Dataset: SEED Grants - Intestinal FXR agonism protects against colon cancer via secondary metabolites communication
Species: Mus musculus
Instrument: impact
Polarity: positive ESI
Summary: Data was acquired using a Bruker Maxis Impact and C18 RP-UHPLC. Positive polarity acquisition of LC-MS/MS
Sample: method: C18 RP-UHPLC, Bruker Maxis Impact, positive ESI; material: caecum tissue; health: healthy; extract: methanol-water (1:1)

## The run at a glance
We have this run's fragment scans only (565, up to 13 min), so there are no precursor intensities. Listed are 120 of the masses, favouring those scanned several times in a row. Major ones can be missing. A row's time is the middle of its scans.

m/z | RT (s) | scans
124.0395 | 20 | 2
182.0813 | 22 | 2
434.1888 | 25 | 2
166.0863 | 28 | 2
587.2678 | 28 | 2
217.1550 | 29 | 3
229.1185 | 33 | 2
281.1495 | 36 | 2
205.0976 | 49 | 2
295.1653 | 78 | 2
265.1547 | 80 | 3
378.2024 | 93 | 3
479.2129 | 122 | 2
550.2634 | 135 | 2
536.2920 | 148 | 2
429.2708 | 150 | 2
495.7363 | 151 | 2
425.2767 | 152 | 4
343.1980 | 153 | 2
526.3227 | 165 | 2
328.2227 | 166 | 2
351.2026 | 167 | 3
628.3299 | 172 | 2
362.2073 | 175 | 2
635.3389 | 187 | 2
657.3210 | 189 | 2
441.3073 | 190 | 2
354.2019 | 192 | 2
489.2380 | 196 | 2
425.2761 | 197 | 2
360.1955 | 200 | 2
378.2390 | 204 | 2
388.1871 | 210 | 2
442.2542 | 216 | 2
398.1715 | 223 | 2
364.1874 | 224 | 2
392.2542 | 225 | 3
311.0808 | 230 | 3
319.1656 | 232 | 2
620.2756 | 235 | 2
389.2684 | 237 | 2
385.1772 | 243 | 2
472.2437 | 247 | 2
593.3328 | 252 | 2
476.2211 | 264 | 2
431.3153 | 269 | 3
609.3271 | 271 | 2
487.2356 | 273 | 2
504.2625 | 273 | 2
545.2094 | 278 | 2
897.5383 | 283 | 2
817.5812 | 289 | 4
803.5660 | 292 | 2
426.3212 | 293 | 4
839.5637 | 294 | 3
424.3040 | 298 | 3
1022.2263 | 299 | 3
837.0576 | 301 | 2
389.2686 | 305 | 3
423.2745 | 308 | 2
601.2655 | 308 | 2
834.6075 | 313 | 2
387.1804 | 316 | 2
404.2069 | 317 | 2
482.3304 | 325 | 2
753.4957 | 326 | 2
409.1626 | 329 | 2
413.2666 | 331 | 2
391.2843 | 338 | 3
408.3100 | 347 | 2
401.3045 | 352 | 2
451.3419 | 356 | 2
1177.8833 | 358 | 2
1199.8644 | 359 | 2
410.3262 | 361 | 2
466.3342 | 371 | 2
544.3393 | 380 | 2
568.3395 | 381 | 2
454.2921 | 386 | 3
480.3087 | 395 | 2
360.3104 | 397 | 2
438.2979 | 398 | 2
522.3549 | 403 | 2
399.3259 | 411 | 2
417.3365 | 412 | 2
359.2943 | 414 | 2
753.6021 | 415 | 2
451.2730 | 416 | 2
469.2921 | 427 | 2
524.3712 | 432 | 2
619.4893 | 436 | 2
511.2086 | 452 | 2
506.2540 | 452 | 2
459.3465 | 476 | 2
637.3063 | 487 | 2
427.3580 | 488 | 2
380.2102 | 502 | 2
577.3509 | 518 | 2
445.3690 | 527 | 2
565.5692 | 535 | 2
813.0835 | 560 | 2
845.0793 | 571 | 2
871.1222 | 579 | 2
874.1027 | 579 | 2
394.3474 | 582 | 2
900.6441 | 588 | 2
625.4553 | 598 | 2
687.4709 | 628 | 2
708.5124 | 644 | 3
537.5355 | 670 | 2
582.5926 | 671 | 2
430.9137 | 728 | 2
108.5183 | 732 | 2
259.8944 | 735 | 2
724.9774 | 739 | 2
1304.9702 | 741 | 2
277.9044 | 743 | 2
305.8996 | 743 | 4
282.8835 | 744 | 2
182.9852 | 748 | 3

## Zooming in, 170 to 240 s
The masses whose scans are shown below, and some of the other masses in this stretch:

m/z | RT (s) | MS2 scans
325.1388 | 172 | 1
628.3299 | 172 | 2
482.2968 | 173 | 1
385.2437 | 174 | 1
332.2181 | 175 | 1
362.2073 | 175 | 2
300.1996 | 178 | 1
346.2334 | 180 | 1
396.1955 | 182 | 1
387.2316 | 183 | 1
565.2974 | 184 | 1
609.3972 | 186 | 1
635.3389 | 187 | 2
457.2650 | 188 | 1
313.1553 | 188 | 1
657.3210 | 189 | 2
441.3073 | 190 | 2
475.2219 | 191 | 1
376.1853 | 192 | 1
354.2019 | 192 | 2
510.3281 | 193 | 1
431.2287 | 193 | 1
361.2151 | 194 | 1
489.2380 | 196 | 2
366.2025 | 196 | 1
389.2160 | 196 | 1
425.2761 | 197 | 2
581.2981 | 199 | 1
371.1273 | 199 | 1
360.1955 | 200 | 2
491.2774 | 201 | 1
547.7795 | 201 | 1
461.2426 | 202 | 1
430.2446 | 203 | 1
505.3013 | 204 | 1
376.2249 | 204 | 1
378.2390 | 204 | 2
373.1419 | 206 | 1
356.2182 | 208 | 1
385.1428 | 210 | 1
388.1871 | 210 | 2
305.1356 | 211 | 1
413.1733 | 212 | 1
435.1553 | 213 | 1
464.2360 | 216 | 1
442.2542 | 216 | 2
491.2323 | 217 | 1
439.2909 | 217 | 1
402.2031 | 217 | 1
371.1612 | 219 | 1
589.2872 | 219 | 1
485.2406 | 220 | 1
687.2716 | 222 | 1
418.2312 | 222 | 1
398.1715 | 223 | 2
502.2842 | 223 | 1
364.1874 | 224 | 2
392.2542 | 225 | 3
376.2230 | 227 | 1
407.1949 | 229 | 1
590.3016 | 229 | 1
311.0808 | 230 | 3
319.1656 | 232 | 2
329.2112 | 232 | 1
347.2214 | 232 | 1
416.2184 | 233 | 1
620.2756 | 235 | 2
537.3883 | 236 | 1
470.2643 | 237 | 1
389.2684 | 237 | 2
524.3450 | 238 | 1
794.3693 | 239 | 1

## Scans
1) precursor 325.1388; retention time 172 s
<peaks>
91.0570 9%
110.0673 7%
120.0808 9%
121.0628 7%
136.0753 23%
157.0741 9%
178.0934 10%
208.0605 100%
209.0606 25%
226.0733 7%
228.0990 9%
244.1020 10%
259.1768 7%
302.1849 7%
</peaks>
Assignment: Best ion formula, uncertain: C15H21N2O6+. Confidence 0.52.
Annotated peaks: m/z 120.0808 C8H10N+ | m/z 136.0753 C8H10NO+ | m/z 208.0605 C10H10NO4+ | m/z 209.0606 C14H9O2+

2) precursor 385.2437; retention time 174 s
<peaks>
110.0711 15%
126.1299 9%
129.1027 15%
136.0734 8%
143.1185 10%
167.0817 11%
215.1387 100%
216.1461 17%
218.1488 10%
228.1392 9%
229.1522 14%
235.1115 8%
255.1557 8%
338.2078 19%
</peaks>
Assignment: Best ion formula, uncertain: C18H33N4O5+. Confidence 0.54.
Annotated peaks: m/z 110.0711 C5H8N3+ | m/z 129.1027 C6H13N2O+ | m/z 143.1185 C7H15N2O+ | m/z 167.0817 C8H11N2O2+ | m/z 215.1387 C10H19N2O3+ | m/z 228.1392 C15H18NO+ | m/z 338.2078 C17H28N3O4+

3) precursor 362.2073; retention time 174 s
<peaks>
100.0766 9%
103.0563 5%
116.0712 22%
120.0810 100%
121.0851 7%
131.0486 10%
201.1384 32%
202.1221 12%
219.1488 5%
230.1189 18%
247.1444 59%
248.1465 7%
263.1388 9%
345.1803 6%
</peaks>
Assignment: [M+H]+ of C19H27N3O4; a weak lead is Val-Phe-Pro, CC(C)C(N)C(=O)NC(Cc1ccccc1)C(=O)N1CCCC1C(=O)O or something close to it. Confidence 0.52. Likely class: Carboxylic acids and derivatives.
Candidates for C19H27N3O4 [M+H]+, with the chance of each: Val-Phe-Pro, CC(C)C(N)C(=O)NC(Cc1ccccc1)C(=O)N1CCCC1C(=O)O, p=7% | Phe-Val-Pro, CC(C)C(NC(=O)C(N)Cc1ccccc1)C(=O)N1CCCC1C(=O)O, p=5% | none of these, p=88%
Annotated peaks: m/z 100.0766 C5H10NO+ | m/z 116.0712 C5H10NO2+ | m/z 120.0810 C8H10N+ | m/z 131.0486 C9H7O+ | m/z 201.1384 C13H17N2+ | m/z 202.1221 C13H16NO+ | m/z 219.1488 C13H19N2O+ | m/z 247.1444 C14H19N2O2+ | m/z 263.1388 C14H19N2O3+ | m/z 345.1803 C19H25N2O4+

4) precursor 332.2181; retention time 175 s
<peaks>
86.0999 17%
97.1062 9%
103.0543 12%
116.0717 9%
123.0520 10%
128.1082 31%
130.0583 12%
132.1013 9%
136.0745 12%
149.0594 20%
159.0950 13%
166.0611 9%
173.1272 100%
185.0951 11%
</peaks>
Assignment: Best ion formula, uncertain: C15H30N3O5+. This scan alone may not settle the call.

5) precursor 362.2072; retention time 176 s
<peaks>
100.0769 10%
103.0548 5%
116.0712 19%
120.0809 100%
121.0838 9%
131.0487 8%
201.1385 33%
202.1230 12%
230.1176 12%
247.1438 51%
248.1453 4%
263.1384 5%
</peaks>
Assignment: [M+H]+ of C19H27N3O4; a weak lead is Val-Phe-Pro, CC(C)C(N)C(=O)NC(Cc1ccccc1)C(=O)N1CCCC1C(=O)O or something close to it. Confidence 0.52. Likely class: Carboxylic acids and derivatives.
Candidates for C19H27N3O4 [M+H]+, with the chance of each: Val-Phe-Pro, CC(C)C(N)C(=O)NC(Cc1ccccc1)C(=O)N1CCCC1C(=O)O, p=7% | Phe-Val-Pro, CC(C)C(NC(=O)C(N)Cc1ccccc1)C(=O)N1CCCC1C(=O)O, p=5% | none of these, p=88%
Annotated peaks: m/z 103.0548 C8H7+ | m/z 116.0712 C5H10NO2+ | m/z 120.0809 C8H10N+ | m/z 131.0487 C9H7O+ | m/z 201.1385 C13H17N2+ | m/z 202.1230 C13H16NO+ | m/z 230.1176 C14H16NO2+ | m/z 247.1438 C14H19N2O2+ | m/z 263.1384 C14H19N2O3+

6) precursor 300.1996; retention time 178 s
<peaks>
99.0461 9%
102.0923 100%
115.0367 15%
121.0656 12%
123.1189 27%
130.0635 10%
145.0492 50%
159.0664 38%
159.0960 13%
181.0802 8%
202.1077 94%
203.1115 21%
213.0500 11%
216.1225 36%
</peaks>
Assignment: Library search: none. Formula: undetermined.

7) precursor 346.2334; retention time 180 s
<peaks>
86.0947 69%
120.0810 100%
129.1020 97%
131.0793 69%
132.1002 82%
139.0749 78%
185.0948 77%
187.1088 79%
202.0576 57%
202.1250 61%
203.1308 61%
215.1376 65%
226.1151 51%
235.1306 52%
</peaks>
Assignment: Best ion formula, uncertain: C16H32N3O5+.

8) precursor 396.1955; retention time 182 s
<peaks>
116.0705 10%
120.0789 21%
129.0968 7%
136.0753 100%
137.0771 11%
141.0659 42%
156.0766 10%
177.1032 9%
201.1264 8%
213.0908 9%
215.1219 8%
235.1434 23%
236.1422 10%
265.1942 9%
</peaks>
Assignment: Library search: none. Formula: undetermined. Small ions: 156.0766 C6H10N3O2+, 141.0659 C6H9N2O2+, 116.0705 C5H10NO2+.

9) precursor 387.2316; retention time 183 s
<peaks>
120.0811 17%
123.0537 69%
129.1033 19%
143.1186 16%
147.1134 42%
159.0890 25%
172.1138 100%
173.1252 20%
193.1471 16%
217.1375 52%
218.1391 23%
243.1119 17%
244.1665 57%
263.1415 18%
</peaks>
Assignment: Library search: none. Formula: undetermined. Small ions: 143.1186 C7H15N2O+, 120.0811 C8H10N+. Possible markers: 120.0811 (phenylalanine immonium).

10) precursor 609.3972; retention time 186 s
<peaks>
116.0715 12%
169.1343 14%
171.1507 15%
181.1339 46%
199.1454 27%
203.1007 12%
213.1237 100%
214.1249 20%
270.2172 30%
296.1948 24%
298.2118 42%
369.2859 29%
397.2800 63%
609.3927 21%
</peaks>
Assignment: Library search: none. Formula: undetermined. Small ions: 169.1343 C9H17N2O+.

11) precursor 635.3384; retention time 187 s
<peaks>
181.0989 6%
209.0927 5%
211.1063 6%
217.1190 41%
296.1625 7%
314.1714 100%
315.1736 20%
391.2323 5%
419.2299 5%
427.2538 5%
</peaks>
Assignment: Ion C30H47N6O9+, likely [M+H]+ of C30H46N6O9; structure open. Confidence 0.90.
Candidates for C30H46N6O9 [M+H]+, with the chance of each: CC(C)CC(NC(=O)C1CCCN1C(=O)C1CCC(=O)N1)C(=O)N1CCCC1C(=O)N1CCCC1C(=O)NC(C(=O)O)C(C)O (in silico), p=13% | CCC(C)C(NC(=O)C1CCCN1C(=O)C1CCC(=O)N1)C(=O)N1CCCC1C(=O)N1CCCC1C(=O)NC(C(=O)O)C(C)O (in silico), p=3% | none of these, p=84%
Annotated peaks: m/z 209.0927 C10H13N2O3+ | m/z 314.1714 C14H24N3O5+ | m/z 391.2323 C19H35O8+ | m/z 419.2299 C21H31N4O5+ | m/z 427.2538 C20H35N4O6+

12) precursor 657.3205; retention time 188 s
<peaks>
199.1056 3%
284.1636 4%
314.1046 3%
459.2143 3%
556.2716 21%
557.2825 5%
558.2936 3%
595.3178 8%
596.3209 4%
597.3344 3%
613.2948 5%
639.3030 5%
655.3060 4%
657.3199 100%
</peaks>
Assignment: Comes out with scan 11, and the two masses fit one molecule, C30H46N6O9, as [M+H]+ there and [M+Na]+ here. That would make the ion C30H46N6NaO9+.

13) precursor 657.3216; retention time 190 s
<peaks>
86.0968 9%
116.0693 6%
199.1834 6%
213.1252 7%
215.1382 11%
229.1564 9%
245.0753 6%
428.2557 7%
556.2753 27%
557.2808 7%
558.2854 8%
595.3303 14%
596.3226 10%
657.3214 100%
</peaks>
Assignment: Appears at about the same time as scan 11, and together they fit one molecule, C30H46N6O9, as [M+H]+ there and [M+Na]+ here. The ion is then C30H46N6NaO9+.
Annotated peaks: m/z 86.0968 C5H12N+ | m/z 213.1252 C13H18NaO+ | m/z 215.1382 C10H19N2O3+ | m/z 229.1564 C14H22NaO+ | m/z 657.3214 precursor

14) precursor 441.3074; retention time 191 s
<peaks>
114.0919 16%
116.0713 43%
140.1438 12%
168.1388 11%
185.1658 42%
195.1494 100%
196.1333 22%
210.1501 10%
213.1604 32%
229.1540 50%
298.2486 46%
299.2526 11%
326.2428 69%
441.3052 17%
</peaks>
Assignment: Ion C22H41N4O5+, likely [M+H]+ of C22H40N4O5; structure open. Confidence 0.74.
Annotated peaks: m/z 114.0919 C6H12NO+ | m/z 116.0713 C5H10NO2+ | m/z 140.1438 C9H18N+ | m/z 168.1388 C10H18NO+ | m/z 185.1658 C10H21N2O+ | m/z 195.1494 C11H19N2O+ | m/z 196.1333 C11H18NO2+ | m/z 213.1604 C11H21N2O2+ | m/z 229.1540 C11H21N2O3+ | m/z 298.2486 C16H32N3O2+ | m/z 326.2428 C17H32N3O3+ | m/z 441.3052 precursor

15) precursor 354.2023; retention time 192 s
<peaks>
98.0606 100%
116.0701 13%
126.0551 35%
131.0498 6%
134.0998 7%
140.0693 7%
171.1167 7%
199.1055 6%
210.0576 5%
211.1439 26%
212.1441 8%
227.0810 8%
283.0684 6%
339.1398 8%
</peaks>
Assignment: Ion C17H28N3O5+, likely [M+H]+ of C17H27N3O5; structure open. This scan alone may not settle the call. Confidence 0.75.
Annotated peaks: m/z 98.0606 C5H8NO+ | m/z 116.0701 C5H10NO2+ | m/z 126.0551 C6H8NO2+ | m/z 131.0498 C9H7O+ | m/z 171.1167 C13H15+ | m/z 211.1439 C11H19N2O2+ | m/z 212.1441 C15H18N+

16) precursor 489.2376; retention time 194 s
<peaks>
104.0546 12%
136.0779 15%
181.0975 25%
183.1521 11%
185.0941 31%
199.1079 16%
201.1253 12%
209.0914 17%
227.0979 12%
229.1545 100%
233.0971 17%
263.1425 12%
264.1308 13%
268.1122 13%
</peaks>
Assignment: Best ion formula, uncertain: C21H37N4O7S+. Confidence 0.52.
Annotated peaks: m/z 181.0975 C9H13N2O2+ | m/z 185.0941 C11H11N3+• | m/z 199.1079 C9H15N2O3+ | m/z 201.1253 C12H15N3+• | m/z 209.0914 C10H13N2O3+ | m/z 227.0979 C5H15N4O6+ | m/z 229.1545 C11H21N2O3+ | m/z 233.0971 C17H13O+

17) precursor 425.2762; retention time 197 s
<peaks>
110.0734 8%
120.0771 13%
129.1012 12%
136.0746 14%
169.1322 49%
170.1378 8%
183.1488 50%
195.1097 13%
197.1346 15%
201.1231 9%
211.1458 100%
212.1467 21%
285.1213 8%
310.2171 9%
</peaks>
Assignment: Best ion formula, uncertain: C21H37N4O5+.

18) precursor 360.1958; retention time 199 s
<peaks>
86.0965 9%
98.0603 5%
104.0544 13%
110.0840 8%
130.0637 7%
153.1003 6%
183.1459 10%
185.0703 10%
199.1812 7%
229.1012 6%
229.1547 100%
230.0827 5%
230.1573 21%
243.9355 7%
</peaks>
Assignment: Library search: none. Tentative formulas, best first: C16H30N3O4S+ 0.22. Small ions: 98.0603 C5H8NO+, 86.0965 C5H12N+.

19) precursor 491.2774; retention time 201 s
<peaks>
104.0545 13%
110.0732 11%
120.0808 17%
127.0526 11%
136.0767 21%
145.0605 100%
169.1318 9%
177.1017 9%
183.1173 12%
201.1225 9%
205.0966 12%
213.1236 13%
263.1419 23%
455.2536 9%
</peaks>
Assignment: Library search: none. Formula: undetermined. Small ions: 145.0605 C5H9N2O3+, 120.0808 C8H10N+. Possible markers: 120.0808 (phenylalanine immonium).

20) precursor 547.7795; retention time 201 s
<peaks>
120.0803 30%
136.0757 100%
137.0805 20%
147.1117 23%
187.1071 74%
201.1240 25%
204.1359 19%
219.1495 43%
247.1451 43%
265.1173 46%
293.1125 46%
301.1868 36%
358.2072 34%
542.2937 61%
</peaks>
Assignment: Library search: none. Formula: undetermined. Small ions: 136.0757 C8H10NO+, 120.0803 C8H10N+. Possible markers: 136.0757 (tyrosine immonium), 120.0803 (phenylalanine immonium).

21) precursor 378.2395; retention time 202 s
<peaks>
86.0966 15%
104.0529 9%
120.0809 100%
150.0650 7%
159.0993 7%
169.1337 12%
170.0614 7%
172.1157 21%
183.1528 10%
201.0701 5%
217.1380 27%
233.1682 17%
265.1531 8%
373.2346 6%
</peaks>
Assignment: Ion C20H32N3O4+, likely [M+H]+ of C20H31N3O4; structure open. This scan alone may not settle the call. Confidence 0.70.
Annotated peaks: m/z 86.0966 C5H12N+ | m/z 120.0809 C8H10N+ | m/z 169.1337 C9H17N2O+ | m/z 201.0701 C16H9+

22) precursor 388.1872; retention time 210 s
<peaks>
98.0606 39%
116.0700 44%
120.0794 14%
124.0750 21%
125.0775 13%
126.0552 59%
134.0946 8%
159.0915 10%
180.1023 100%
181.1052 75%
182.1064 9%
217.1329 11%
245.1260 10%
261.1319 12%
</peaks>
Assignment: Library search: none. Formula: undetermined. Small ions: 159.0915 C10H11N2+, 126.0552 C6H8NO2+, 116.0700 C5H10NO2+, 98.0606 C5H8NO+.

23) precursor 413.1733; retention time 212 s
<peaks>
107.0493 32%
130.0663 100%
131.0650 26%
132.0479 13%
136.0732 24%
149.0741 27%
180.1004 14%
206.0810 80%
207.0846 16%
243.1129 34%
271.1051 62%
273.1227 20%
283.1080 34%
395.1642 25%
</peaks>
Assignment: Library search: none. Formula: undetermined. Mass differences fit H2O to 395.1642. Small ions: 107.0493 C7H7O+.

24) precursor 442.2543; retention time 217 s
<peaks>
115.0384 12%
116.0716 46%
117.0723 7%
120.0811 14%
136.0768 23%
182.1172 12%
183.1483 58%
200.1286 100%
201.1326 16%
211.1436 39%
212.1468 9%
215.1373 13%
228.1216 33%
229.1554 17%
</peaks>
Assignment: Best ion formula, uncertain: C21H36N3O7+. Confidence 0.71.
Candidates for C21H35N3O7 [M+H]+, with the chance of each: COC(=O)CCC(=O)NC(CC(C)C)C(=O)NC(C(=O)N1CCCC1C(=O)O)C(C)C, p=20% | none of these, p=80%
Annotated peaks: m/z 115.0384 C5H7O3+ | m/z 120.0811 C8H10N+ | m/z 182.1172 C10H16NO2+ | m/z 183.1483 C10H19N2O+ | m/z 200.1286 C10H18NO3+ | m/z 211.1436 C11H19N2O2+ | m/z 229.1554 C11H21N2O3+

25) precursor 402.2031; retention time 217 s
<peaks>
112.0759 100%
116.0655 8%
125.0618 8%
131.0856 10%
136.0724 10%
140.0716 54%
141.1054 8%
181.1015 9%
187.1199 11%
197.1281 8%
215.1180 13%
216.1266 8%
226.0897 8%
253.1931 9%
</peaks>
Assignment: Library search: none. Formula: undetermined. Small ions: 131.0856 C10H11+, 112.0759 C6H10NO+.

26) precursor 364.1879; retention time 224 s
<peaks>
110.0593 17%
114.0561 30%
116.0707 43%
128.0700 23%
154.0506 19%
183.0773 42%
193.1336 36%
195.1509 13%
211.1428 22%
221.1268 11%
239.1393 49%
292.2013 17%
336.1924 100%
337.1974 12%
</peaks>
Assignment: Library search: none. Formula: undetermined. Mass differences fit CO to 336.1924. Small ions: 154.0506 C7H8NO3+, 116.0707 C5H10NO2+.

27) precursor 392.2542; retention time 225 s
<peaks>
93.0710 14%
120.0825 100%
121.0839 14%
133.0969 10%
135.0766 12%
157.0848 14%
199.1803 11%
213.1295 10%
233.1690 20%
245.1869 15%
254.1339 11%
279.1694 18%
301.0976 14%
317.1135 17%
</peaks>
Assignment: Best ion formula, uncertain: C21H34N3O4+. Some main peaks are unassigned, so the spectrum may be mixed.

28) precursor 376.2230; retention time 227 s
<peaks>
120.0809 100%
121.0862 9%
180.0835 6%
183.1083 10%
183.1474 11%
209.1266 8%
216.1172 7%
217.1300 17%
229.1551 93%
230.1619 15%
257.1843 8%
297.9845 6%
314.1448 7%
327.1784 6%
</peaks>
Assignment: Ion C20H30N3O4+, likely [M+H]+ of C20H29N3O4; structure open. Confidence 0.80.
Candidates for C20H29N3O4 [M+H]+, with the chance of each: Phe-Pro-Ile, CCC(C)C(NC(=O)C1CCCN1C(=O)C(N)Cc1ccccc1)C(=O)O, p=39% | CC(C)C(NC(=O)C1CCN(C(=O)C(N)Cc2ccccc2)CC1)C(=O)O, p=16% | none of these, p=45%
Annotated peaks: m/z 120.0809 C8H10N+ | m/z 229.1551 C11H21N2O3+

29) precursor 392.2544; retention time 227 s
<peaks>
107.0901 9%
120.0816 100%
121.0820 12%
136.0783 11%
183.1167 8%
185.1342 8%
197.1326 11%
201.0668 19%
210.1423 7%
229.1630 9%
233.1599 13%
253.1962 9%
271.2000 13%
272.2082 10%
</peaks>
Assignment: Best ion formula, uncertain: C21H34N3O4+. Confidence 0.79.
Candidates for C21H33N3O4 [M+H]+, with the chance of each: Phe-Ile-Ile, CCC(C)C(NC(=O)C(NC(=O)C(N)Cc1ccccc1)C(C)CC)C(=O)O, p=16% | Phe-Leu-Leu, CC(C)CC(NC(=O)C(CC(C)C)NC(=O)C(N)Cc1ccccc1)C(=O)O, p=7% | Ile-Phe-Leu, CCC(C)C(N)C(=O)NC(Cc1ccccc1)C(=O)NC(CC(C)C)C(=O)O, p=6% | Phe-Leu-Ile, CCC(C)C(NC(=O)C(CC(C)C)NC(=O)C(N)Cc1ccccc1)C(=O)O, p=5% | Leu-Phe-Leu, CC(C)CC(N)C(=O)NC(Cc1ccccc1)C(=O)NC(CC(C)C)C(=O)O, p=4% | none of these, p=62%
Annotated peaks: m/z 120.0816 C8H10N+ | m/z 183.1167 C14H15+ | m/z 197.1326 C15H17+ | m/z 201.0668 C11H9N2O2+ | m/z 253.1962 C19H25+

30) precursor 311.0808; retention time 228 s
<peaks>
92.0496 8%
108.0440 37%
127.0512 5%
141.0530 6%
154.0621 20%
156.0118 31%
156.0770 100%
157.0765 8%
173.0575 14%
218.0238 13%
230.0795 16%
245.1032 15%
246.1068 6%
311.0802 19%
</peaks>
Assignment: [M+H]+ of C12H14N4O4S, probably Sulfadimethoxine, COc1cc(NS(=O)(=O)c2ccc(N)cc2)nc(OC)n1. Confidence 0.77. Likely class: Benzene and substituted derivatives.
Candidates for C12H14N4O4S [M+H]+, with the chance of each: Sulfadimethoxine, COc1cc(NS(=O)(=O)c2ccc(N)cc2)nc(OC)n1, p=77% | sulphamoprine, COc1cc(OC)nc(NS(=O)(=O)c2ccc(N)cc2)n1, p=9% | Sulfadoxine, COc1ncnc(NS(=O)(=O)c2ccc(N)cc2)c1OC, p=5% | none of these, p=9%
Annotated peaks: m/z 92.0496 C6H6N+ (*c1ccc(N)cc1) | m/z 108.0440 C6H6NO+ | m/z 127.0512 C5H7N2O2+ | m/z 154.0621 C8H10O3+• | m/z 156.0118 C6H6NO2S+ (*S(=O)(=O)c1ccc(N)cc1) | m/z 156.0770 C6H10N3O2+ (*Nc1cc(OC)nc(OC)n1) | m/z 157.0765 C10H9N2+ | m/z 173.0575 C9H7N3O+• | m/z 218.0238 C6H8N3O4S+ (*S(=O)(=O)Nc1cc(OC)nc(OC)n1) | m/z 230.0795 C11H10N4O2+• | m/z 245.1032 C12H13N4O2+ | m/z 311.0802 precursor

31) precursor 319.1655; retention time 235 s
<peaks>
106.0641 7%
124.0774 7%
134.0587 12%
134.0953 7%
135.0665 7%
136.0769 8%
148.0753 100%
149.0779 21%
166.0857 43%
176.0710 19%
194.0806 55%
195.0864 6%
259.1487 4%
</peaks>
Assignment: Ion C17H23N2O4+, likely [M+H]+ of C17H22N2O4; structure open. Confidence 0.86.
Annotated peaks: m/z 106.0641 C7H8N+ | m/z 148.0753 C9H10NO+ | m/z 166.0857 C9H12NO2+ | m/z 176.0710 C10H10NO2+ | m/z 194.0806 C10H12NO3+

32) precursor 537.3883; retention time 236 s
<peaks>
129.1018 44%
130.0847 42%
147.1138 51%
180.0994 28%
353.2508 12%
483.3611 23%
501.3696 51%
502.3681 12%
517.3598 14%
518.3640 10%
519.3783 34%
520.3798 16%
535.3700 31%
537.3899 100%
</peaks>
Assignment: Ion formula C30H53N2O6+; adduct and structure open. This scan alone may not settle the call.

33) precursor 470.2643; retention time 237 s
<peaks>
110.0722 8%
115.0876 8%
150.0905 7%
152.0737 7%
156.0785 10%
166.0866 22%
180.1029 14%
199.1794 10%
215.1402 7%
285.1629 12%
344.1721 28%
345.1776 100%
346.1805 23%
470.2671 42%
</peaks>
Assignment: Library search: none. Formula: undetermined. Small ions: 166.0866 C9H12NO2+.

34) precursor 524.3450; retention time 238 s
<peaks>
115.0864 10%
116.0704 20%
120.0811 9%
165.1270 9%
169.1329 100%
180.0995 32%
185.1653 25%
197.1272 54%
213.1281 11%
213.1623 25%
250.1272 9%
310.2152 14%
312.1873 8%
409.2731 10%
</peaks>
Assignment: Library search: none. Formula: undetermined. Small ions: 120.0811 C8H10N+, 116.0704 C5H10NO2+, 115.0864 C5H11N2O+.

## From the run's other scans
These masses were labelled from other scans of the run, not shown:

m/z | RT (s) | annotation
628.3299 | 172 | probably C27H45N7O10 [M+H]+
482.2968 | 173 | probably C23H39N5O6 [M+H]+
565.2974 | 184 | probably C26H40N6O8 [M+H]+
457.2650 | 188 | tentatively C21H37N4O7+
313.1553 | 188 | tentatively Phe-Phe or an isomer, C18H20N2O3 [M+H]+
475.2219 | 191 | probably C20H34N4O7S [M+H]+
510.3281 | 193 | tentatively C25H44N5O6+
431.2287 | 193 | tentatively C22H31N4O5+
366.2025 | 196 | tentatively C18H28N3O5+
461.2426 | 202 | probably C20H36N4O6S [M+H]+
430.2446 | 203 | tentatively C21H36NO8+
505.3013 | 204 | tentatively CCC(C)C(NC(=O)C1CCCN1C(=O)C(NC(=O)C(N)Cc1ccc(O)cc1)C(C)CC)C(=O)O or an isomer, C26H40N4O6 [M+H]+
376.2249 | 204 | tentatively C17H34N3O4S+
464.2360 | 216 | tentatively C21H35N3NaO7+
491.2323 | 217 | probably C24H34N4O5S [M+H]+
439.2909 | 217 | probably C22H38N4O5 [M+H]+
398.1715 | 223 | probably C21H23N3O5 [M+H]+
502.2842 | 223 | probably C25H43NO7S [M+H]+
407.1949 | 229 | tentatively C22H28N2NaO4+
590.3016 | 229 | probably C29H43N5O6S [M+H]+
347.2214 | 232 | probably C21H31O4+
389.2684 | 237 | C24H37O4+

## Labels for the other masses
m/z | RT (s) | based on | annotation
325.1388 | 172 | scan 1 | tentatively C15H21N2O6+
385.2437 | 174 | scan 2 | tentatively C18H33N4O5+
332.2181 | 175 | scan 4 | tentatively C15H30N3O5+
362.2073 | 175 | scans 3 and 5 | tentatively Val-Phe-Pro or an isomer, C19H27N3O4 [M+H]+
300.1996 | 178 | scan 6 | unknown
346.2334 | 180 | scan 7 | tentatively C16H32N3O5+
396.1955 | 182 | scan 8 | unknown
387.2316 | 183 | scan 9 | unknown
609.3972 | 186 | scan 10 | unknown
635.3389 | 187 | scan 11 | probably C30H46N6O9 [M+H]+
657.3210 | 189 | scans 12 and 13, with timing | probably [M+Na]+ of the molecule that gives 635.3389 (C30H46N6O9)
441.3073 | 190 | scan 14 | probably C22H40N4O5 [M+H]+
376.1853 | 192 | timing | probably [M+Na]+ of the molecule that gives 354.2019 (C17H27N3O5)
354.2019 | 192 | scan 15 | probably C17H27N3O5 [M+H]+
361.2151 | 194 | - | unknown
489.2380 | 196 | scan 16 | tentatively C21H37N4O7S+
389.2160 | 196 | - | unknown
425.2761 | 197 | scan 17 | tentatively C21H37N4O5+
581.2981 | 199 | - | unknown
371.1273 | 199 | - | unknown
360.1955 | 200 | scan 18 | unknown
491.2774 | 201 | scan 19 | unknown
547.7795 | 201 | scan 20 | unknown
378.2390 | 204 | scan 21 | probably C20H31N3O4 [M+H]+
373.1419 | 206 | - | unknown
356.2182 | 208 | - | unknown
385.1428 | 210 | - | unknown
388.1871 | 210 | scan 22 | unknown
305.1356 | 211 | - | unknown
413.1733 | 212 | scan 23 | unknown
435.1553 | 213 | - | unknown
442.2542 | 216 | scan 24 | tentatively C21H36N3O7+
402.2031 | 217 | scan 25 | unknown
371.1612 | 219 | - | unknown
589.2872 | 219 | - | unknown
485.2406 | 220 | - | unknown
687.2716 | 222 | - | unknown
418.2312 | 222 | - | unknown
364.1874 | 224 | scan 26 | unknown
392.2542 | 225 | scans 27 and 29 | tentatively C21H34N3O4+ (the spectrum may be mixed)
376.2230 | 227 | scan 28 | probably C20H29N3O4 [M+H]+
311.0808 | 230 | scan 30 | likely Sulfadimethoxine, C12H14N4O4S [M+H]+, often an added standard
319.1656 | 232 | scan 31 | probably C17H22N2O4 [M+H]+
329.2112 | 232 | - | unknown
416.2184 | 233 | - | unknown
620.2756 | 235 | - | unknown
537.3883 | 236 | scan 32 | probably C30H53N2O6+
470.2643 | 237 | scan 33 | unknown
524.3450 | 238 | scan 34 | unknown
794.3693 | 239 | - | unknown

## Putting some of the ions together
- At 187 s, 2 masses probably come from one molecule, C30H46N6O9: 635.3389 [M+H]+ and 657.3210 [M+Na]+.
- At 192 s, 2 masses probably come from one molecule, C17H27N3O5: 354.2019 [M+H]+ and 376.1853 [M+Na]+.